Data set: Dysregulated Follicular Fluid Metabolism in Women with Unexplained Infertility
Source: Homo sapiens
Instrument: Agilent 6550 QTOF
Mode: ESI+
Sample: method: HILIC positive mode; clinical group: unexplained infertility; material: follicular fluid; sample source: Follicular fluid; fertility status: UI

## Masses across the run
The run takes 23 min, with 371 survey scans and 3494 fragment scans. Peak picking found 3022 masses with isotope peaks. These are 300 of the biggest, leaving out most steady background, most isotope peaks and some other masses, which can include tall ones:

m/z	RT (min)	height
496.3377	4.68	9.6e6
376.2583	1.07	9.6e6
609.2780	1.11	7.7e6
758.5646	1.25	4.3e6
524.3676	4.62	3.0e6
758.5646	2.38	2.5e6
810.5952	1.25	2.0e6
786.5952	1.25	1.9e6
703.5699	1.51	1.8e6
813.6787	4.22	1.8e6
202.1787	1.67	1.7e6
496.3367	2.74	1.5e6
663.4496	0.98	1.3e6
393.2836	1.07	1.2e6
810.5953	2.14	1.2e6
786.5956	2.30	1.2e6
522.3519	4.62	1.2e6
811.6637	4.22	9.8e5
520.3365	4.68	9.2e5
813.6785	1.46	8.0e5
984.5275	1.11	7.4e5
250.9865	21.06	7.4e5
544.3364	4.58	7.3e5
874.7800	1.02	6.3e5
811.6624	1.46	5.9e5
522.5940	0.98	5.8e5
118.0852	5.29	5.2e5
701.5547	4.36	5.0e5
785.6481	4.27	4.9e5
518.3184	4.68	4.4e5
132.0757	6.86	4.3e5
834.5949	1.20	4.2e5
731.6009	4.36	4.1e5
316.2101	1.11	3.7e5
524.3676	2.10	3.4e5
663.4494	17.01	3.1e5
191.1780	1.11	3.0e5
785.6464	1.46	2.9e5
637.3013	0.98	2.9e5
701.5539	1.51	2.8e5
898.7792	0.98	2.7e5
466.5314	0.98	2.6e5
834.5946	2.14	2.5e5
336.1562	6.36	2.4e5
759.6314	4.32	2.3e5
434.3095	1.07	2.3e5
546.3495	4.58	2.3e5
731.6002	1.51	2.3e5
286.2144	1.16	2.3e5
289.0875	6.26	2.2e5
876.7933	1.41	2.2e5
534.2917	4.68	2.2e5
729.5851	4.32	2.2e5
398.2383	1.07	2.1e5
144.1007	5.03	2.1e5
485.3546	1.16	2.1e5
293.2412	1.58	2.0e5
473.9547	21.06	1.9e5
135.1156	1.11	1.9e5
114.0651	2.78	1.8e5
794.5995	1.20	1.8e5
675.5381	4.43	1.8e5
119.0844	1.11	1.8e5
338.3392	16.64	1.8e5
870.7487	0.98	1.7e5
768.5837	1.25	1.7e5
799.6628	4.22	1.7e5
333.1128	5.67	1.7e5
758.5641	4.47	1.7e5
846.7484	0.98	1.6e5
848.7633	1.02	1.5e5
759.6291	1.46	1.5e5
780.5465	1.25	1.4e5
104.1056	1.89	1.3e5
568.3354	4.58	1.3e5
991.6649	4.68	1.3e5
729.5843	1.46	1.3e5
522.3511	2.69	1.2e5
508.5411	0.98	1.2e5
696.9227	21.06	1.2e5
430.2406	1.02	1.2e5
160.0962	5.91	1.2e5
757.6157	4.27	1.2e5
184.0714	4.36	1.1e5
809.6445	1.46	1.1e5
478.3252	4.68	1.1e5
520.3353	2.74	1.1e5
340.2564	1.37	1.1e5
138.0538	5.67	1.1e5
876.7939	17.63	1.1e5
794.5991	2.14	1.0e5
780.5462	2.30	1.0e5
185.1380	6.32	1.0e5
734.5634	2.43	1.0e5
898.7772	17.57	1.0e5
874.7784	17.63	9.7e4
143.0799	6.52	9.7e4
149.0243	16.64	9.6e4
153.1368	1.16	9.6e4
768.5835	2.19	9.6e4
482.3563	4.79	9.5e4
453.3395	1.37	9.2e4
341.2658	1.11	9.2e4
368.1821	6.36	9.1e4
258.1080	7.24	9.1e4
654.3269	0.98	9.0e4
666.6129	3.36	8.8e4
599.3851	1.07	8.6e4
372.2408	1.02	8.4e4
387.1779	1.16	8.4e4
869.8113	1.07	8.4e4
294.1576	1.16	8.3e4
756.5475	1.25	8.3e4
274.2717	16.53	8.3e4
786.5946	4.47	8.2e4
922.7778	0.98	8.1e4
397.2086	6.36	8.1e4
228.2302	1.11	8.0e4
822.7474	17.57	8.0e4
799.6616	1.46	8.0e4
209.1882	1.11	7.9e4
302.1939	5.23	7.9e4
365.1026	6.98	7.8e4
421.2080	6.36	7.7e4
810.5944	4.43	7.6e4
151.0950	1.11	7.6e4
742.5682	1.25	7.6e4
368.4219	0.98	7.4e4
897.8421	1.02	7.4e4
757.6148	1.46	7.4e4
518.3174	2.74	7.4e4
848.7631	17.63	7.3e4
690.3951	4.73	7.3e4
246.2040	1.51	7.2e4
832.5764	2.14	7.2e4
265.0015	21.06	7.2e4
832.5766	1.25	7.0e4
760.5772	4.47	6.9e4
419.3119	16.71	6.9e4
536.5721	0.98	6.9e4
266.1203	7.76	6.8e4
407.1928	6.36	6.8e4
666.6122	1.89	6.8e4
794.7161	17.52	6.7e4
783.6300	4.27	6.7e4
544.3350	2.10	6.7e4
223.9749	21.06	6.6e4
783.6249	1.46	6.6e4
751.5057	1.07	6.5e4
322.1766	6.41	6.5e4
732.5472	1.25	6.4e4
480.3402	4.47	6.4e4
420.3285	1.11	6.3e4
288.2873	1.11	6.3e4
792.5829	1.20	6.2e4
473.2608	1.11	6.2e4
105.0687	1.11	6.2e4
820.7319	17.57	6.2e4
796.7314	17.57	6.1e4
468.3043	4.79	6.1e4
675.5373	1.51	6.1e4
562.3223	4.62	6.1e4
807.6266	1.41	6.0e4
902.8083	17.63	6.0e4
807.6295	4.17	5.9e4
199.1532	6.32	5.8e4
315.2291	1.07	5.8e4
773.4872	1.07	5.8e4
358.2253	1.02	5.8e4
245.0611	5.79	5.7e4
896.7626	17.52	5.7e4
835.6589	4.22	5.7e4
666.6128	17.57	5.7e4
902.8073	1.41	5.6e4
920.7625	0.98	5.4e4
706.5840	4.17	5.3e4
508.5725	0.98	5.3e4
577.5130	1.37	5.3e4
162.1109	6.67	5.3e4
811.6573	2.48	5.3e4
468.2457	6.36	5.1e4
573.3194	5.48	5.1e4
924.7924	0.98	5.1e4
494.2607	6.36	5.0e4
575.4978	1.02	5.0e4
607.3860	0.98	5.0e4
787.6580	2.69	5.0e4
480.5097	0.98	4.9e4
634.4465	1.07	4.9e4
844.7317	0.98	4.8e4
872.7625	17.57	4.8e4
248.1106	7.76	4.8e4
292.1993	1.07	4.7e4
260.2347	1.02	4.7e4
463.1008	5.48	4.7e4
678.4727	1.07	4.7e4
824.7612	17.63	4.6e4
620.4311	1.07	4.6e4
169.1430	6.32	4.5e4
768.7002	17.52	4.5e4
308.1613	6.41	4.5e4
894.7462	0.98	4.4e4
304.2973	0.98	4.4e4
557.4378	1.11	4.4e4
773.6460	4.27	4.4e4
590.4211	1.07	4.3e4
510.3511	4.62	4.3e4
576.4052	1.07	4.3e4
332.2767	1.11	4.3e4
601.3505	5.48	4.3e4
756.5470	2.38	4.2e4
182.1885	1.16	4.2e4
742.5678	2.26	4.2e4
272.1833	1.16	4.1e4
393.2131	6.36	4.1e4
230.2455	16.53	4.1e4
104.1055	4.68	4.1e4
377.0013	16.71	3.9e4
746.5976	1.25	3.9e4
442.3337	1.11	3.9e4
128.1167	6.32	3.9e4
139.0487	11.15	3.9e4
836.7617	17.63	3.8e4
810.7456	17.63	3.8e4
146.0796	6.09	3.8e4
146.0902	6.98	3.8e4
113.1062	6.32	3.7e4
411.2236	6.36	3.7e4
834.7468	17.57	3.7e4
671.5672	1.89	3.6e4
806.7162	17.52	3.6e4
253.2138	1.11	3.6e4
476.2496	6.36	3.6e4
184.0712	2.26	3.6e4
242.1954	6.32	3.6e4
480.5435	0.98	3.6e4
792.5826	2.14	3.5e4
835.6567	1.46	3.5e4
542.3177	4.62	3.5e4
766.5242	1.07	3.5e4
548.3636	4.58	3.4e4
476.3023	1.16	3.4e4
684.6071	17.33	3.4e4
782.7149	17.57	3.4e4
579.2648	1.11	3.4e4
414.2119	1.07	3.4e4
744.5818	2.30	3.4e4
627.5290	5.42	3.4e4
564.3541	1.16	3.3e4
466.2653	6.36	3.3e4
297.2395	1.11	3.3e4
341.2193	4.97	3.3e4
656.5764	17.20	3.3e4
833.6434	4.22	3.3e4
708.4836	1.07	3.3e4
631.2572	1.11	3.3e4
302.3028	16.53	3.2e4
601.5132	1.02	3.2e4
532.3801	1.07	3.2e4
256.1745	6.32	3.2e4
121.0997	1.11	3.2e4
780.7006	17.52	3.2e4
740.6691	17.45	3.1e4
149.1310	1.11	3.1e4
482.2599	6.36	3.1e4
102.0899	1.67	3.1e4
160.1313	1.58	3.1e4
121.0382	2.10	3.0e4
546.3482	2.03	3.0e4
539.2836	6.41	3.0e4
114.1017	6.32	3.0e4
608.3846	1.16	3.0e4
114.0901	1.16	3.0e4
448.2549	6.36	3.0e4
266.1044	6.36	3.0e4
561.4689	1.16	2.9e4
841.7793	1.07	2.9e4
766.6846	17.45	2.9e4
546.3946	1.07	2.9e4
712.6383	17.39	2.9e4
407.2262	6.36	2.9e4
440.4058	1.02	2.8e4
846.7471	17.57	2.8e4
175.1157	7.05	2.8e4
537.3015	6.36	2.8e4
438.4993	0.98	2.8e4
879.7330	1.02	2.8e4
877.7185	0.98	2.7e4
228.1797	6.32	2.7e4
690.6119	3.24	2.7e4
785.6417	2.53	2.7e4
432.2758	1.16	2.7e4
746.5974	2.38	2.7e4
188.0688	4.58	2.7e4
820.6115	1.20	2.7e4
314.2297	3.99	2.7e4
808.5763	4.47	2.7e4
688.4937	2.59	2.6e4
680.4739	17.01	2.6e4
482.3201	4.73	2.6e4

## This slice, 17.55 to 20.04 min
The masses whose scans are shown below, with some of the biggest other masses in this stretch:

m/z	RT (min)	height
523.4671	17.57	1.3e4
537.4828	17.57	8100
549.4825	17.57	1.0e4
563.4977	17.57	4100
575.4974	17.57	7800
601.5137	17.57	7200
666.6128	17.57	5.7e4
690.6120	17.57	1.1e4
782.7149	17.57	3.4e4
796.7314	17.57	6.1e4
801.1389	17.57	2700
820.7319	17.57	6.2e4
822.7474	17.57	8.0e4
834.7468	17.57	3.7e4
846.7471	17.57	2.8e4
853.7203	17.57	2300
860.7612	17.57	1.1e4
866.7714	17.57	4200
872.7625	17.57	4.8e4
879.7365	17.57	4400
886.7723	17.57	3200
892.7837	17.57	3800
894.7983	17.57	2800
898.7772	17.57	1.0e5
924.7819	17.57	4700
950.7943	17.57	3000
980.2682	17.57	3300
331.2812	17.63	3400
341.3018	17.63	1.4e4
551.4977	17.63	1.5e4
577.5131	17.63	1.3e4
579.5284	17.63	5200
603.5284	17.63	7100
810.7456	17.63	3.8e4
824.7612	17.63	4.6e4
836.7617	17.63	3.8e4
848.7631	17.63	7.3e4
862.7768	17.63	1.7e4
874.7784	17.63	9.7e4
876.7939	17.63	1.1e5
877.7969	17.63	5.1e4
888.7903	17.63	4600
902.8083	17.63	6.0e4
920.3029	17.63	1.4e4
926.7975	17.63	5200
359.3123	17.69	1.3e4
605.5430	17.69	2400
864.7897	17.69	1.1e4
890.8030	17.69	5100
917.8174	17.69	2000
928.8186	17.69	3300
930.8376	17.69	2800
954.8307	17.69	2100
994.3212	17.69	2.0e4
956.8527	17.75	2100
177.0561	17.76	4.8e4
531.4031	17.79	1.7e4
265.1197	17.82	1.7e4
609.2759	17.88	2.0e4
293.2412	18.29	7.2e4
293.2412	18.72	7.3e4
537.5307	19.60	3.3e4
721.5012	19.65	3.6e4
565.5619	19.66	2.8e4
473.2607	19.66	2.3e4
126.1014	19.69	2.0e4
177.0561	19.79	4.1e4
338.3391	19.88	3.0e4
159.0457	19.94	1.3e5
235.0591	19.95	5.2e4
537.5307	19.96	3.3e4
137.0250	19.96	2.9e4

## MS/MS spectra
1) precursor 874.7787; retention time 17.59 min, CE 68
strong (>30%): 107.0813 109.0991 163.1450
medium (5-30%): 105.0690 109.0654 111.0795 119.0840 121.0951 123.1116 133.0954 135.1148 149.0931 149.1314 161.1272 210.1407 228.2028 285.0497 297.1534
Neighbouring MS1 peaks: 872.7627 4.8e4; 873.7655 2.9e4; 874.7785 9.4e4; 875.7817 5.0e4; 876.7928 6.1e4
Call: Best ion formula, uncertain: C55H104NO6+.
Peak assignments: 105.0690 C8H9+ | 109.0991 C8H13+ | 111.0795 C7H11O+ | 119.0840 C9H11+ | 135.1148 C10H15+ | 149.1314 C11H17+

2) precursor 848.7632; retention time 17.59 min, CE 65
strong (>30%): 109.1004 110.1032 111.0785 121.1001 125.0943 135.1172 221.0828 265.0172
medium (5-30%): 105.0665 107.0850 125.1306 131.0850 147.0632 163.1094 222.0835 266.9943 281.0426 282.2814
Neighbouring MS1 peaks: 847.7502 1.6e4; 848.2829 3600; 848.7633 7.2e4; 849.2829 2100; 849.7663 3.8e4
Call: Best ion formula, uncertain: C53H102NO6+. (p = 0.78).
Peak assignments: 107.0850 C8H11+ | 109.1004 C8H13+ | 111.0785 C7H11O+ | 121.1001 C9H13+ | 125.0943 C8H13O+ | 125.1306 C9H17+ | 131.0850 C10H11+ | 147.0632 C6H11O4+ | 163.1094 C11H15O+

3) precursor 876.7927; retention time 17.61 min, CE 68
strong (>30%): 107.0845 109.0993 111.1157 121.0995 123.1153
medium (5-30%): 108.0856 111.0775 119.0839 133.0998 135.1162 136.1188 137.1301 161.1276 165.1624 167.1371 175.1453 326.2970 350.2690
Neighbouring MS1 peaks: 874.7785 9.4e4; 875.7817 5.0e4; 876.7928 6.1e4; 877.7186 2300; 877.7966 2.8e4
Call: Best ion formula, uncertain: C55H106NO6+.
Peak assignments: 107.0845 C8H11+ | 109.0993 C8H13+ | 111.1157 C8H15+ | 119.0839 C9H11+ | 121.0995 C9H13+ | 123.1153 C9H15+ | 133.0998 C10H13+ | 135.1162 C10H15+ | 137.1301 C10H17+ | 165.1624 C12H21+ | 175.1453 C13H19+

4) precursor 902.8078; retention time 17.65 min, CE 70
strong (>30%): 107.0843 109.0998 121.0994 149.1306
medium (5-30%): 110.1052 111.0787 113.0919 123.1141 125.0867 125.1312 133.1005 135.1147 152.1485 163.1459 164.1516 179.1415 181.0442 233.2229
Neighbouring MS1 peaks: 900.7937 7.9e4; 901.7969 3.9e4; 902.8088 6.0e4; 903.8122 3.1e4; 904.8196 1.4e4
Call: Best ion formula, uncertain: C57H108NO6+.
Peak assignments: 107.0843 C8H11+ | 109.0998 C8H13+ | 111.0787 C7H11O+ | 121.0994 C9H13+ | 125.1312 C9H17+ | 133.1005 C10H13+ | 135.1147 C10H15+ | 149.1306 C11H17+ | 163.1459 C12H19+ | 179.1415 C12H19O+ | 233.2229 C17H29+

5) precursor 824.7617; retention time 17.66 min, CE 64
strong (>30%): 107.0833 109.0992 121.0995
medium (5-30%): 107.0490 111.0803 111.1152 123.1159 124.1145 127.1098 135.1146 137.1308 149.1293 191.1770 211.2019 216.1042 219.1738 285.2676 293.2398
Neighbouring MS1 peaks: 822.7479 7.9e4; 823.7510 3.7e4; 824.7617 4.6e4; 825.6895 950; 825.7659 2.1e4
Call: Best ion formula, uncertain: C51H102NO6+. (p = 0.59).
Peak assignments: 109.0992 C8H13+ | 111.1152 C8H15+ | 121.0995 C9H13+ | 123.1159 C9H15+ | 127.1098 C8H15O+ | 135.1146 C10H15+ | 137.1308 C10H17+ | 191.1770 C14H23+

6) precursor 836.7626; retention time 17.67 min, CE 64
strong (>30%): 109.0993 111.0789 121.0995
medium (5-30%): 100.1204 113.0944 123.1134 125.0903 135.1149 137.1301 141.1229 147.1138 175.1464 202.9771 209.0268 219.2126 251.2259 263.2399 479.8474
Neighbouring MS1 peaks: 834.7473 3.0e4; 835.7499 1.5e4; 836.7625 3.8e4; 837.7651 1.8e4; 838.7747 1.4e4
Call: Best ion formula, uncertain: C52H102NO6+.
Peak assignments: 109.0993 C8H13+ | 111.0789 C7H11O+ | 113.0944 C7H13O+ | 121.0995 C9H13+ | 135.1149 C10H15+ | 137.1301 C10H17+ | 175.1464 C13H19+

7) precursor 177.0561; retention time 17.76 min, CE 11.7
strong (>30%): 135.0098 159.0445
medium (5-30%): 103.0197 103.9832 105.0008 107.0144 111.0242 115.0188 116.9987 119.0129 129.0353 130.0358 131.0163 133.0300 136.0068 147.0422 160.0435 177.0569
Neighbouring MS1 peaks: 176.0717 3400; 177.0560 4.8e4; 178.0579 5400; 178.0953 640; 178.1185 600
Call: Probably not a sample metabolite as such: aluminium adduct ion, AlC5H12NO4+. (p = 0.73)

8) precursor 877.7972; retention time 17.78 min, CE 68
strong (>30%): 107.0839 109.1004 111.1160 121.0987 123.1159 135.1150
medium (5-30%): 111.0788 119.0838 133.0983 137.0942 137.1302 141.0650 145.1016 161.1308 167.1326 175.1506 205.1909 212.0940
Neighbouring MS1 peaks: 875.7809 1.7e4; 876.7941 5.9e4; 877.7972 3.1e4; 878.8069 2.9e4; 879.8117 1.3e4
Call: Best ion formula, uncertain: C55H106NO6+.

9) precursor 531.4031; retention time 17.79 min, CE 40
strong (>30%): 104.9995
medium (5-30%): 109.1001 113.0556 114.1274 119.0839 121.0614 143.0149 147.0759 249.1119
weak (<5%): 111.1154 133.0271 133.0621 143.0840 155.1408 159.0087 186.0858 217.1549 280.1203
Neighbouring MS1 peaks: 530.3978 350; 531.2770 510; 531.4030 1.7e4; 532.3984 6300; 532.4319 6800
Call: Fragments with one fitting formula: 119.0839 C9H11+, 109.1001 C8H13+.

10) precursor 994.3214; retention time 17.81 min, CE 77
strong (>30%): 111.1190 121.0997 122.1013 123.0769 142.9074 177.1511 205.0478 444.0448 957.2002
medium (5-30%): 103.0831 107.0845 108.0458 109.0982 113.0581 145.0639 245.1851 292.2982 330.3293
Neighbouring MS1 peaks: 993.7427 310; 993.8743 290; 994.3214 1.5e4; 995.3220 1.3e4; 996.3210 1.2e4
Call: Fragments with one fitting formula: 121.0997 C9H13+, 113.0581 C6H9O2+, 107.0845 C8H11+.

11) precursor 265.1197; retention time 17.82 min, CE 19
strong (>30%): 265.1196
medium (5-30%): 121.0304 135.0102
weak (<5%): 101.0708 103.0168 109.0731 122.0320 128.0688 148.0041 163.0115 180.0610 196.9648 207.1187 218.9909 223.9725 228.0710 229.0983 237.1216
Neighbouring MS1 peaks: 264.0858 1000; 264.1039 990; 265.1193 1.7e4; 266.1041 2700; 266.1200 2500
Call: Best ion formula, uncertain: C10H21N2O4S+. Another ion of the same compound would help confirm this. (p = 0.85).
Peak assignments: 121.0304 C4H9O2S+ | 128.0688 C6H10NO2+ | 135.0102 C4H7O3S+ | 148.0041 C4H6NO3S+ | 229.0983 C10H17N2O2S+ | 265.1196 precursor

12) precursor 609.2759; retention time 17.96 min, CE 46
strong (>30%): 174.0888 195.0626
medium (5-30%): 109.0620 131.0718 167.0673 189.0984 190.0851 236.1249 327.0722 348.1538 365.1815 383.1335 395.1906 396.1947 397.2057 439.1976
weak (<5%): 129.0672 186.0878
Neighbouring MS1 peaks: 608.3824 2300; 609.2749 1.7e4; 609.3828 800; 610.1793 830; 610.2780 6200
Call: Likely Reserpine, COC(=O)C1C2CC3c4[nH]c5cc(OC)ccc5c4CCN3CC2CC(OC(=O)c2cc(OC)c(OC)c(OC)c2)C1OC (C33H40N2O9, [M+H]+). (p = 0.72).
Candidates for C33H40N2O9 [M+H]+, with the chance of each: Reserpine, COC(=O)C1C2CC3c4[nH]c5cc(OC)ccc5c4CCN3CC2CC(OC(=O)c2cc(OC)c(OC)c(OC)c2)C1OC 0.72 | Methoserpidine, COC(=O)C1C2CC3c4[nH]c5ccc(OC)cc5c4CCN3CC2CC(OC(=O)c2cc(OC)c(OC)c(OC)c2)C1OC 0.21 | none of these 0.07
Peak assignments: 174.0888 C11H12NO+ | 190.0851 C11H12NO2+ | 195.0626 C10H11O4+ (*C(=O)c1cc(OC)c(OC)c(OC)c1) | 236.1249 C13H18NO3+ | 327.0722 C20H11N2O3+ | 365.1815 C22H25N2O3+ | 395.1906 C20H29NO7+• | 397.2057 C20H31NO7+•

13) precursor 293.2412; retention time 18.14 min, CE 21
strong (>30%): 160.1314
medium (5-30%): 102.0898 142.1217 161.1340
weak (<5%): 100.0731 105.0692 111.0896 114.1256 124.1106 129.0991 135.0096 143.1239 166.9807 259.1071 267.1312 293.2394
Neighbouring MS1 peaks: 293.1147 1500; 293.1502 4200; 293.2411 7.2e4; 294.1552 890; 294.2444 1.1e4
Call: [M+H]+ of C14H32N2O4: Edetol, CC(O)CN(CCN(CC(C)O)CC(C)O)CC(C)O, or an isomer much like it. (p = 0.95). Class: Organonitrogen compounds.
Candidates for C14H32N2O4 [M+H]+, with the chance of each: Edetol, CC(O)CN(CCN(CC(C)O)CC(C)O)CC(C)O 0.47 | none of these 0.53
Peak assignments: 102.0898 C5H12NO+ | 142.1217 C8H16NO+ | 160.1314 C8H18NO2+ | 293.2394 precursor

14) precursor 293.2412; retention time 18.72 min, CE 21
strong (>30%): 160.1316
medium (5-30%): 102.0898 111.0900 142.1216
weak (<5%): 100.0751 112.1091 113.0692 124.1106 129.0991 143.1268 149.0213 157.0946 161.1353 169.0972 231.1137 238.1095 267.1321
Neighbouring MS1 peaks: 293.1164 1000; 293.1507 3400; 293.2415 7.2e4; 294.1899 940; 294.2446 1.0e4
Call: [M+H]+ of C14H32N2O4: Edetol, CC(O)CN(CCN(CC(C)O)CC(C)O)CC(C)O, or an isomer much like it. (p = 0.95). Class: Organonitrogen compounds.
Candidates for C14H32N2O4 [M+H]+, with the chance of each: Edetol, CC(O)CN(CCN(CC(C)O)CC(C)O)CC(C)O 0.47 | none of these 0.53
Peak assignments: 102.0898 C5H12NO+ | 111.0900 C6H11N2+ | 142.1216 C8H16NO+ | 160.1316 C8H18NO2+

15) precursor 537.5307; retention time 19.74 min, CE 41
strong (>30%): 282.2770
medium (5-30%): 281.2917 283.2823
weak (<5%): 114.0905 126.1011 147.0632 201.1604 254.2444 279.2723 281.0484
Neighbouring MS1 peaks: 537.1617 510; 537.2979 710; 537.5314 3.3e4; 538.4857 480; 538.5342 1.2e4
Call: [M+H]+ of C34H68N2O2; a weak lead is N-[2-(hexadecanoylamino)ethyl]hexadecanamide, CCCCCCCCCCCCCCCC(=O)NCCNC(=O)CCCCCCCCCCCCCCC or something close to it. (p = 0.66). Class: Fatty Acyls.
Peak assignments: 281.2917 C18H37N2+ | 282.2770 C18H36NO+

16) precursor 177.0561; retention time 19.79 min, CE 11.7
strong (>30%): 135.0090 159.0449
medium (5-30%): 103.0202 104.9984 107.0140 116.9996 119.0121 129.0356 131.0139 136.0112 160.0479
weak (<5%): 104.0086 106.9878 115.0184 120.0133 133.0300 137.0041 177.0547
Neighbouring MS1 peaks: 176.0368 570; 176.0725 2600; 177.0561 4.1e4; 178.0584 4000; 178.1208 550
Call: Probably not a sample metabolite as such: aluminium adduct ion, AlC5H12NO4+. (p = 0.73)

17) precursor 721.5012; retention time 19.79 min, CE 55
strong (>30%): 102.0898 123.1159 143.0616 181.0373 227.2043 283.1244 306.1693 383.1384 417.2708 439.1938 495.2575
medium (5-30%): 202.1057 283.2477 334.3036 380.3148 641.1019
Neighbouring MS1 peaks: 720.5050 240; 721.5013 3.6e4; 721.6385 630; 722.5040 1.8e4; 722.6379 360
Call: Fragments with one fitting formula: 123.1159 C9H15+, 102.0898 C5H12NO+.

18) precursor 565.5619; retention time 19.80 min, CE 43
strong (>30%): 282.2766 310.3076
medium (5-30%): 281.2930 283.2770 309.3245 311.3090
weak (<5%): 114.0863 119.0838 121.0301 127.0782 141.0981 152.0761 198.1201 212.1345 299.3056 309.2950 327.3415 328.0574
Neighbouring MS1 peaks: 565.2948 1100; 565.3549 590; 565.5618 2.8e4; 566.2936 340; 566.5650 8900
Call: [M+H]+ of C36H72N2O2; probably N-[2-(hexadecanoylamino)ethyl]octadecanamide, CCCCCCCCCCCCCCCCCC(=O)NCCNC(=O)CCCCCCCCCCCCCCC or a near isomer. (p = 0.72).
Peak assignments: 281.2930 C18H37N2+ | 282.2766 C18H36NO+ | 310.3076 C20H40NO+

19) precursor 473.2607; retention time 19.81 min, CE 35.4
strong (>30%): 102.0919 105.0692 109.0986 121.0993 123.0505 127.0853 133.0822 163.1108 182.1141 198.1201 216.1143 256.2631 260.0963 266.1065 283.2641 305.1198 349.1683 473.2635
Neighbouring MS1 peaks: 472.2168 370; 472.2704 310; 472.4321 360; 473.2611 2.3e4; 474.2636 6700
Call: Fragments with one fitting formula: 127.0853 C6H11N2O+, 105.0692 C8H9+.

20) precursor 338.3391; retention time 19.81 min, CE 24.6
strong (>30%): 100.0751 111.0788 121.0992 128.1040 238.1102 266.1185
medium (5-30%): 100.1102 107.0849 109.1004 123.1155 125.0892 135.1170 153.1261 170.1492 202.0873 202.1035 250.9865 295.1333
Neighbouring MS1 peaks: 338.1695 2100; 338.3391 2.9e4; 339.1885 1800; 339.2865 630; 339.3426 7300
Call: Best ion formula, uncertain: C22H44NO+. (p = 0.80).
Peak assignments: 100.0751 C5H10NO+ | 100.1102 C6H14N+ | 107.0849 C8H11+ | 109.1004 C8H13+ | 111.0788 C7H11O+ | 121.0992 C9H13+ | 123.1155 C9H15+ | 153.1261 C10H17O+

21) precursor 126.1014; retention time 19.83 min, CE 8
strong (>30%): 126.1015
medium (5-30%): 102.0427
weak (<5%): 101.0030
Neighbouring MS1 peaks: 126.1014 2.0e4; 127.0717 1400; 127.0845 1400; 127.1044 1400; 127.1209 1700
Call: Best ion formula, uncertain: C6H12N3+. A better scan would help confirm this.

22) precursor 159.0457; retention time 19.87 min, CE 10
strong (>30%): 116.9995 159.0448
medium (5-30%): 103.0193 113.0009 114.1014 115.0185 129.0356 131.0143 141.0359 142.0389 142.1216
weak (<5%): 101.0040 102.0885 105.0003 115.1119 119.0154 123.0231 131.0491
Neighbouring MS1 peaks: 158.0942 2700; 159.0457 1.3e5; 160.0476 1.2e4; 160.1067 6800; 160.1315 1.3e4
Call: Mass differences fit H2O to 141.0359, C2H4 to 131.0143, CH2O to 129.0356, C3H6 to 116.9995.

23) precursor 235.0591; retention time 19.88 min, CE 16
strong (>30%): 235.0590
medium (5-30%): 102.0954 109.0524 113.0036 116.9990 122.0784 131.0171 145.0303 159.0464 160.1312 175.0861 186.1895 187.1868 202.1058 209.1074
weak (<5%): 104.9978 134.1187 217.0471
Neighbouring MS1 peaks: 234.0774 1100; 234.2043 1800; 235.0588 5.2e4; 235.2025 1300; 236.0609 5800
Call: Mass differences fit H2O to 217.0471.

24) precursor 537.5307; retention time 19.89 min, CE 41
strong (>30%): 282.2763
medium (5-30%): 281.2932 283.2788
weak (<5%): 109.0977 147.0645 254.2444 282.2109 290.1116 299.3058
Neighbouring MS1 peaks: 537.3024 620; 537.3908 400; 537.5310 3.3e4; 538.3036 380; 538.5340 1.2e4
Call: [M+H]+ of C34H68N2O2; a weak lead is N-[2-(hexadecanoylamino)ethyl]hexadecanamide, CCCCCCCCCCCCCCCC(=O)NCCNC(=O)CCCCCCCCCCCCCCC or something close to it. (p = 0.67). Class: Fatty Acyls.
Peak assignments: 282.2763 C18H36NO+

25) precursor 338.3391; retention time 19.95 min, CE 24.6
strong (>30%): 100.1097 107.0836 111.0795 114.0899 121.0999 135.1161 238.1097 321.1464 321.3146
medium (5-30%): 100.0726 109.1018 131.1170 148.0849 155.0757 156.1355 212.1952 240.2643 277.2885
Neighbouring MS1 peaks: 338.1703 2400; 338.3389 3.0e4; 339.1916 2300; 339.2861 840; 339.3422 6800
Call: Ion formula C22H44NO+; adduct and structure open. A better scan would help confirm this.

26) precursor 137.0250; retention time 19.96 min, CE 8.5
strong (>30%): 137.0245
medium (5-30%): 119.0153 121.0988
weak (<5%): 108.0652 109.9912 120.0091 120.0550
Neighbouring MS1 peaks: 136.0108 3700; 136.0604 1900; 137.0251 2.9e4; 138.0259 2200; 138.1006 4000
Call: Best ion formula, uncertain: C4H9O3S+.

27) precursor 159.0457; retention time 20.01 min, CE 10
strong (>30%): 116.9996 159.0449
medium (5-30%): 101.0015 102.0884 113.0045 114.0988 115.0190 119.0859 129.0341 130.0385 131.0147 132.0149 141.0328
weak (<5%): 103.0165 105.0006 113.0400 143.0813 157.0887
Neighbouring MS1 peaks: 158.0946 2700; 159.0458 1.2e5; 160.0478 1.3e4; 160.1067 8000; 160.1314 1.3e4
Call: Mass differences fit C2H4 to 131.0147, CH2O to 129.0341, C3H6 to 116.9996, C2H6O to 113.0045.

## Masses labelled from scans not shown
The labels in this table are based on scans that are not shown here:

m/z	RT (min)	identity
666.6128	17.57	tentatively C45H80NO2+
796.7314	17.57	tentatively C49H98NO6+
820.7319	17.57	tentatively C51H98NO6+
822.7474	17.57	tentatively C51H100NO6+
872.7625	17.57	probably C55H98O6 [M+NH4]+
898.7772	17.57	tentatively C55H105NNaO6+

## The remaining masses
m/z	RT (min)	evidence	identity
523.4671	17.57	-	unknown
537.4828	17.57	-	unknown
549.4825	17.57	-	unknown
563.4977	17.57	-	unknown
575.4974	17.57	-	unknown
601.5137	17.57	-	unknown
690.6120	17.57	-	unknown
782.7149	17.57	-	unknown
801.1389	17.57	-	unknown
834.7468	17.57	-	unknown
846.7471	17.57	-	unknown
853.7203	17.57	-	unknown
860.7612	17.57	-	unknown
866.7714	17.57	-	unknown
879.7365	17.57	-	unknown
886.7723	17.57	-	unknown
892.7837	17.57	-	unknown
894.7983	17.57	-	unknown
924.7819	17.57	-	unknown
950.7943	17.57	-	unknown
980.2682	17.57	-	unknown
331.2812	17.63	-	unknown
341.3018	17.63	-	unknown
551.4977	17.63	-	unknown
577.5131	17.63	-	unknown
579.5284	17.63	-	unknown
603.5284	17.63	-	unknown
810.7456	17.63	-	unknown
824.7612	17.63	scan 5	tentatively C51H102NO6+
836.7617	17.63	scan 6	tentatively C52H102NO6+
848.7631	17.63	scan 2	tentatively C53H102NO6+
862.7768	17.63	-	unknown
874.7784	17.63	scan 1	tentatively C55H104NO6+
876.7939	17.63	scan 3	tentatively C55H106NO6+
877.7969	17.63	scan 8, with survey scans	probably an isotope peak of 876.7939
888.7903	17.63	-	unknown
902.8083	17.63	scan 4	tentatively C57H108NO6+
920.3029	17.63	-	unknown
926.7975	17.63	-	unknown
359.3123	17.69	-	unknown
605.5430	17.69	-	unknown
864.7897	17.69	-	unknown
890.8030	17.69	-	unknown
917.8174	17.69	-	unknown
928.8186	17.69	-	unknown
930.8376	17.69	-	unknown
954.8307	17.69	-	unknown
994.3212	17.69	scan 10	unknown
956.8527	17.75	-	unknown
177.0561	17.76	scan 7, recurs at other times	probably an aluminium adduct ion (perhaps background, or a peak's tail)
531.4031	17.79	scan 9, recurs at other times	unknown (perhaps background, or a peak's tail)
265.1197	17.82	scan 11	tentatively C10H21N2O4S+
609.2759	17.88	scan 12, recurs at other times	likely Reserpine, C33H40N2O9 [M+H]+, often an added standard (perhaps background, or a peak's tail)
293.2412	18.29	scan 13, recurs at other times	Edetol or an isomer, C14H32N2O4 [M+H]+, usually a lab contaminant (perhaps background, or a peak's tail)
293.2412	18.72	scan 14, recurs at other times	Edetol or an isomer, C14H32N2O4 [M+H]+, usually a lab contaminant (perhaps background, or a peak's tail)
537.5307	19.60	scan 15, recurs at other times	tentatively N-[2-(hexadecanoylamino)ethyl]hexadecanamide or an isomer, C34H68N2O2 [M+H]+, usually a lab contaminant (perhaps background, or a peak's tail)
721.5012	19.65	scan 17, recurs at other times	unknown (perhaps background, or a peak's tail)
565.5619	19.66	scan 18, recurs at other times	likely N-[2-(hexadecanoylamino)ethyl]octadecanamide or an isomer, C36H72N2O2 [M+H]+, usually a lab contaminant (perhaps background, or a peak's tail)
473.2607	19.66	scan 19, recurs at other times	unknown (perhaps background, or a peak's tail)
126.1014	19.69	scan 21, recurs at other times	tentatively C6H12N3+ (perhaps background, or a peak's tail)
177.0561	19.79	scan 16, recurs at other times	probably an aluminium adduct ion (perhaps background, or a peak's tail)
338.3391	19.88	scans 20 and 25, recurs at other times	tentatively C22H44NO+ (perhaps background, or a peak's tail)
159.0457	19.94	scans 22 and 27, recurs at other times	unknown (perhaps background, or a peak's tail)
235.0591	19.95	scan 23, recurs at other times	unknown (perhaps background, or a peak's tail)
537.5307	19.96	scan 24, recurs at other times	tentatively N-[2-(hexadecanoylamino)ethyl]hexadecanamide or an isomer, C34H68N2O2 [M+H]+, usually a lab contaminant (perhaps background, or a peak's tail)
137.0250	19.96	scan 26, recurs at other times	tentatively C4H9O3S+ (perhaps background, or a peak's tail)